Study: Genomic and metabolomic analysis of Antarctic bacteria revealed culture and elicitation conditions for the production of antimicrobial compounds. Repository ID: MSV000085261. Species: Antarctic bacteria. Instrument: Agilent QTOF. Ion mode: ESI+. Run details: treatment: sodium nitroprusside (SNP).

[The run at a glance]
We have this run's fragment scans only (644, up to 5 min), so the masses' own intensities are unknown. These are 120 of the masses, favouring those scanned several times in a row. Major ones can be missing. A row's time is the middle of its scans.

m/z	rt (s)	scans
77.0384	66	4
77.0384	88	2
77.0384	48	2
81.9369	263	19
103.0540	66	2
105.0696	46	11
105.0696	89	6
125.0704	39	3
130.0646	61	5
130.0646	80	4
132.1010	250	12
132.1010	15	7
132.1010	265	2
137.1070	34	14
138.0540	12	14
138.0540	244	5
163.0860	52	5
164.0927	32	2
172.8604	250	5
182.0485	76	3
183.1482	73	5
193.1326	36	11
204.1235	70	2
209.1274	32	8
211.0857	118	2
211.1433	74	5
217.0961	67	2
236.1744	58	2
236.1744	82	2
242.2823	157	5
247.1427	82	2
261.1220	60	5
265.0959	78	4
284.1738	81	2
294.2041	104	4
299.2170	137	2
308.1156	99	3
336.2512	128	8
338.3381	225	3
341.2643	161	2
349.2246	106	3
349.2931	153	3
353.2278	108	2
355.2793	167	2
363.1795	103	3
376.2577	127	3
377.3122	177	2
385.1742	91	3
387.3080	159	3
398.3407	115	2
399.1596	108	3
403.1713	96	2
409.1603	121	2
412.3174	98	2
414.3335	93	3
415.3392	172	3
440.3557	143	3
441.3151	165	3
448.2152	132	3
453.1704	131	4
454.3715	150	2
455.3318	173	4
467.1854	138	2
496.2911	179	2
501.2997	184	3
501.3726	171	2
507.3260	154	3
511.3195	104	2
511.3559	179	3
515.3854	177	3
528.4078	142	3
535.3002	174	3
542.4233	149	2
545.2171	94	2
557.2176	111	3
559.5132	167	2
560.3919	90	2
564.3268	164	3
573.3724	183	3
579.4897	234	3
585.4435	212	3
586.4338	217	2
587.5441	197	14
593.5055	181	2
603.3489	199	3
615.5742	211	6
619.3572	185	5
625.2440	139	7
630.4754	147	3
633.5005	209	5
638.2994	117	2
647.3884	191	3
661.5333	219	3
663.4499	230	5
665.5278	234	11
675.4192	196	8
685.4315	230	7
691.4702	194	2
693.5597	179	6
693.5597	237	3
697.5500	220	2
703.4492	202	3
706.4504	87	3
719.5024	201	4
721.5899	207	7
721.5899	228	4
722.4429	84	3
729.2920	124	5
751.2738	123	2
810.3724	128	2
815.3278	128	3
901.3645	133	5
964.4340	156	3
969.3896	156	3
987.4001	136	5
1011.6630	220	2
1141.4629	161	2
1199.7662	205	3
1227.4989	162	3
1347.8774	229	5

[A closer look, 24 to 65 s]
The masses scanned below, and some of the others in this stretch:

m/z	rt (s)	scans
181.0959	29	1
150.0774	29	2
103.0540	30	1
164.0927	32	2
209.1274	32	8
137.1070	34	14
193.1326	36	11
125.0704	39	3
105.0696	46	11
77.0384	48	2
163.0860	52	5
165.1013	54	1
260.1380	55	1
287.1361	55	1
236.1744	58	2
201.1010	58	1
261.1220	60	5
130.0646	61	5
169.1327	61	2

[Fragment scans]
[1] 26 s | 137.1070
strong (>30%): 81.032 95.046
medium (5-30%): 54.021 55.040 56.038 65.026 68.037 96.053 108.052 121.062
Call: C8H13N2+; most likely C8H12N2 as [M+H]+. No structure assigned. Some main peaks are unassigned, so the spectrum may be mixed.

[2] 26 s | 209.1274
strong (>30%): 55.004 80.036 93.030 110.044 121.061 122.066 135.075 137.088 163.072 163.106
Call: Tentative composition C11H17N2O2+. This spectrum alone may not be enough to confirm it. Some main peaks are unassigned, so the spectrum may be mixed.

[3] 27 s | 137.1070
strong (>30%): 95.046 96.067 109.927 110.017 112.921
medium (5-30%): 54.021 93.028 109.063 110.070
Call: C8H13N2+; most likely C8H12N2 as [M+H]+. No structure assigned.

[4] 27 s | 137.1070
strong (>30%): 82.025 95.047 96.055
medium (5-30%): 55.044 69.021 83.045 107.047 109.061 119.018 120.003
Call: Tentative composition C8H13N2+. A better scan would help confirm this.

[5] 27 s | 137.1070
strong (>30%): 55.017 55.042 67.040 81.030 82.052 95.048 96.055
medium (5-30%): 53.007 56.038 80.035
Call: Tentative composition C8H13N2+. A better scan would help confirm this. Some main peaks are unassigned, so the spectrum may be mixed.

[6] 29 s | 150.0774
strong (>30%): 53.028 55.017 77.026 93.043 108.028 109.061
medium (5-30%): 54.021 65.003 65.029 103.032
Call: Tentative composition C6H8N5+. A better scan would help confirm this. Some main peaks are unassigned, so the spectrum may be mixed.

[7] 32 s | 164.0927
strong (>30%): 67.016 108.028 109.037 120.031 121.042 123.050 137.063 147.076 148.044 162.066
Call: The ion is C7H10N5+. A better scan would help confirm this.

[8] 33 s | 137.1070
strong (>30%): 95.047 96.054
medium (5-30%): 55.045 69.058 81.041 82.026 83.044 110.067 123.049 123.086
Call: Tentative composition C8H13N2+. A better scan would help confirm this.

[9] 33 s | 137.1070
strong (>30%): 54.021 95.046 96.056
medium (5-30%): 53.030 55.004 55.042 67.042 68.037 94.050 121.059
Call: Tentative composition C8H13N2+. Some main peaks are unassigned, so the spectrum may be mixed.

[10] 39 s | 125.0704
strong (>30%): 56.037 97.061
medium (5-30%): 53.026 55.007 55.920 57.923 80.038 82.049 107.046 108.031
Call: C6H9N2O+; most likely C6H8N2O as [M+H]+. No structure assigned.

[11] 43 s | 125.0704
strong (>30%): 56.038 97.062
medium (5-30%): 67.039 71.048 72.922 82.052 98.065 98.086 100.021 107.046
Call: C6H9N2O+; most likely C6H8N2O as [M+H]+. No structure assigned.

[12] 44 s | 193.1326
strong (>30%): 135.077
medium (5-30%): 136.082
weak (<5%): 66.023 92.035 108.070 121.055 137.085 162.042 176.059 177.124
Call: Tentative composition C11H17N2O+. Some main peaks are unassigned, so the spectrum may be mixed.

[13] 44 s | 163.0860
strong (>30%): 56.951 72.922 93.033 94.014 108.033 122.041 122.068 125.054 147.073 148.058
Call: Tentative composition C9H11N2O+. This ion alone may not settle the call.

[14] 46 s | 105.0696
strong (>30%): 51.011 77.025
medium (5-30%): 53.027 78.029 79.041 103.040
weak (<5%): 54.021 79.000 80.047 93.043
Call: Tentative composition C8H9+. A better scan would help confirm this. Some main peaks are unassigned, so the spectrum may be mixed.

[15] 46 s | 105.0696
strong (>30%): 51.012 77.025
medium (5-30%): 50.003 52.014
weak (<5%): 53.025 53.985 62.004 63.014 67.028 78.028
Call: Tentative composition C8H9+. Some main peaks are unassigned, so the spectrum may be mixed.

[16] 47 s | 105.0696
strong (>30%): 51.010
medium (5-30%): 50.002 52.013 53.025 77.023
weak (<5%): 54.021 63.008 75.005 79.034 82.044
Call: Tentative composition C8H9+. Some main peaks are unassigned, so the spectrum may be mixed.

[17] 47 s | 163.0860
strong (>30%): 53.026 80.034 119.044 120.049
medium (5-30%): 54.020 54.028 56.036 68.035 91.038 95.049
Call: Tentative composition C9H11N2O+. This spectrum alone may not be enough to confirm it. Some main peaks are unassigned, so the spectrum may be mixed.

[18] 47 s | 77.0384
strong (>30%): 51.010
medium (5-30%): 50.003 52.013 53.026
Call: Tentative composition C6H5+. A better scan would help confirm this.

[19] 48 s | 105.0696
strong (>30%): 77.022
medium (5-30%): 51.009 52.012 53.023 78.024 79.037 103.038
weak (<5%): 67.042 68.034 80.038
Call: Tentative composition C8H9+. A better scan would help confirm this. Some main peaks are unassigned, so the spectrum may be mixed.

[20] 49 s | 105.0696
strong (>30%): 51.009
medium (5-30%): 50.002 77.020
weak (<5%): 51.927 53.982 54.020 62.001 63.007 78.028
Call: Tentative composition C8H9+. A better scan would help confirm this. Some main peaks are unassigned, so the spectrum may be mixed.

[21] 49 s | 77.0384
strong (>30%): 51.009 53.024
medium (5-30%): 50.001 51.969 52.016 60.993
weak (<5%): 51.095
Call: Tentative composition C6H5+. A better scan would help confirm this. Some main peaks are unassigned, so the spectrum may be mixed.

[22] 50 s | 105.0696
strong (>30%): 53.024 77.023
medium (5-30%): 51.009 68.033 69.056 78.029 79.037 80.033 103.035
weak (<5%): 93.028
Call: Tentative composition C8H9+. A better scan would help confirm this. Some main peaks are unassigned, so the spectrum may be mixed.

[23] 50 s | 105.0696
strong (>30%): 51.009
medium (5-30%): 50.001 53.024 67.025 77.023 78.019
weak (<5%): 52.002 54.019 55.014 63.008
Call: Tentative composition C8H9+. Some main peaks are unassigned, so the spectrum may be mixed.

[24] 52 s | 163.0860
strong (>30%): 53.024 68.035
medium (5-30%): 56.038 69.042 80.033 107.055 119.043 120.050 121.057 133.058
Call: Tentative composition C9H11N2O+. This ion alone may not settle the call. Some main peaks are unassigned, so the spectrum may be mixed.

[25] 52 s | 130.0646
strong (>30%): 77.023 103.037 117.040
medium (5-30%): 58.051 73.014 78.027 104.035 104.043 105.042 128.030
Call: The ion is C9H8N+. A better scan would help confirm this.

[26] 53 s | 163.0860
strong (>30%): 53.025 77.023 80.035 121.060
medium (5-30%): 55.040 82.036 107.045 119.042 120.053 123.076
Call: Tentative composition C9H11N2O+. This ion alone may not settle the call. Some main peaks are unassigned, so the spectrum may be mixed.

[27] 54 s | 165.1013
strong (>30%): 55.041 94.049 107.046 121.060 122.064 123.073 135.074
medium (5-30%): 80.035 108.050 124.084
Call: Tentative composition C9H13N2O+. This ion alone may not settle the call. Some main peaks are unassigned, so the spectrum may be mixed.

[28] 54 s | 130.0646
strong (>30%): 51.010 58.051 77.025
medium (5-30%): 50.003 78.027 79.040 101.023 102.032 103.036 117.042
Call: Tentative composition C9H8N+. (p = 0.53).
Chance of each structure for C9H7N [M+H]+:
- Quinoline, c1ccc2ncccc2c1 22%
- not listed 78%
Peaks:
- 50.003 = C3N+ (loss of C6H8)

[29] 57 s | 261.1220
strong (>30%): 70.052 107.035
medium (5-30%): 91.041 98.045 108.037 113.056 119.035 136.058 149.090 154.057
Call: Tentative composition C14H17N2O3+. A better scan would help confirm this. (p = 0.72)

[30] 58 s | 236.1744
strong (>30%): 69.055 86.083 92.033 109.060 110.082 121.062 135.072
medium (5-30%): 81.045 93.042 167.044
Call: Fragments with one fitting formula: 81.045 C4H5N2+. No formula scored well. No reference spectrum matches.

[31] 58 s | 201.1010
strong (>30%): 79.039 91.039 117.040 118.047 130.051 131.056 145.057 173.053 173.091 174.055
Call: Tentative composition C12H13N2O+. This ion alone may not settle the call. Some main peaks are unassigned, so the spectrum may be mixed.

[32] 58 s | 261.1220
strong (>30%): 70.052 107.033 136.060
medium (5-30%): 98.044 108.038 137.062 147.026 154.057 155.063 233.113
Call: The ion is C14H17N2O3+. A better scan would help confirm this. Some main peaks are unassigned, so the spectrum may be mixed.

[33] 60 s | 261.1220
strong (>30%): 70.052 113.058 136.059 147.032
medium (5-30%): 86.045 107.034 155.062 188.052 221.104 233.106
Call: C14H17N2O3+; most likely C14H16N2O3 as [M+H]+. No structure assigned. A better scan would help confirm this. (p = 0.90).
Peaks:
- 113.058 = C6H9O2+ (loss of C8H8N2O)

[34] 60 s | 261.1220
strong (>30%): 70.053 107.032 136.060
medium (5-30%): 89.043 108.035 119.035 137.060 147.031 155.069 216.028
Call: The ion is C14H17N2O3+. A better scan would help confirm this.

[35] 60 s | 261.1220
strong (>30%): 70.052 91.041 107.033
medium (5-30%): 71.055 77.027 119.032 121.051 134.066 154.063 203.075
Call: The ion is C14H17N2O3+. A better scan would help confirm this. Some main peaks are unassigned, so the spectrum may be mixed.

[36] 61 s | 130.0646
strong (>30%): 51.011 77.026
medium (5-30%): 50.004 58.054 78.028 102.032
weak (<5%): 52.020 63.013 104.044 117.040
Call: Tentative composition C9H8N+. (p = 0.53).
Chance of each structure for C9H7N [M+H]+:
- Quinoline, c1ccc2ncccc2c1 23%
- not listed 77%
Peaks:
- 102.032 = C7H4N+ (loss of C2H4)

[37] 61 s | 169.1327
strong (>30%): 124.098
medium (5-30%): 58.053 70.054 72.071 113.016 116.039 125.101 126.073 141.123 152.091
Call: The ion is C9H17N2O+. A better scan would help confirm this. (p = 0.97).
Chance of each structure for C9H16N2O [M+H]+:
- CC1(C)CNC(=O)C2CCCN21 7%
- CC1(C)CN2CCCC2C(=O)N1 (in silico) 7%
- CC(C)C1NC(=O)C2CCCN21 (in silico) 3%
- not listed 83%

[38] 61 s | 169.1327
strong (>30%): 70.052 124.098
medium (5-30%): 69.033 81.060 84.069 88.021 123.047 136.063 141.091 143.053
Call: Tentative composition C9H17N2O+. (p = 0.57).
Peaks:
- 69.033 = C4H5O+ (loss of C5H12N2)

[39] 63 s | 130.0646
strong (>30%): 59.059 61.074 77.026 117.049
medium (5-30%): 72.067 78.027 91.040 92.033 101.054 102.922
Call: The ion is C9H8N+. A better scan would help confirm this.

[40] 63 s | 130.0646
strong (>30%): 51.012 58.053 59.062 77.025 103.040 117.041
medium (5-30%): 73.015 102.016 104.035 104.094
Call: The ion is C9H8N+. A better scan would help confirm this.

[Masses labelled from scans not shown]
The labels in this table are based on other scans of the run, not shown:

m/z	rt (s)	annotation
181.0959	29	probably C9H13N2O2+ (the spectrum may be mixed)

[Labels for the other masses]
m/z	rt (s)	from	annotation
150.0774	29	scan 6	tentatively C6H8N5+ (the spectrum may be mixed)
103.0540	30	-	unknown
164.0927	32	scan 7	probably C7H10N5+
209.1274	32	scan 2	tentatively C11H17N2O2+ (the spectrum may be mixed)
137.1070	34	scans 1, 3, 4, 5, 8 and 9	probably C8H12N2 [M+H]+ (the spectrum may be mixed)
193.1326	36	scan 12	tentatively C11H17N2O+ (the spectrum may be mixed)
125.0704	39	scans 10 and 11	probably C6H8N2O [M+H]+
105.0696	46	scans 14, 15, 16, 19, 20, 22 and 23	tentatively C8H9+ (the spectrum may be mixed)
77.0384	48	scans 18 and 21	tentatively C6H5+
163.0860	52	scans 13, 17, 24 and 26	tentatively C9H11N2O+
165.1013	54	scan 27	tentatively C9H13N2O+ (the spectrum may be mixed)
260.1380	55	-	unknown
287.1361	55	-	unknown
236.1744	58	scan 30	unknown
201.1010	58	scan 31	tentatively C12H13N2O+ (the spectrum may be mixed)
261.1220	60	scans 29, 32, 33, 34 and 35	probably C14H16N2O3 [M+H]+
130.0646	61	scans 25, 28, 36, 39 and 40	probably C9H8N+
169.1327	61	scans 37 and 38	probably C9H17N2O+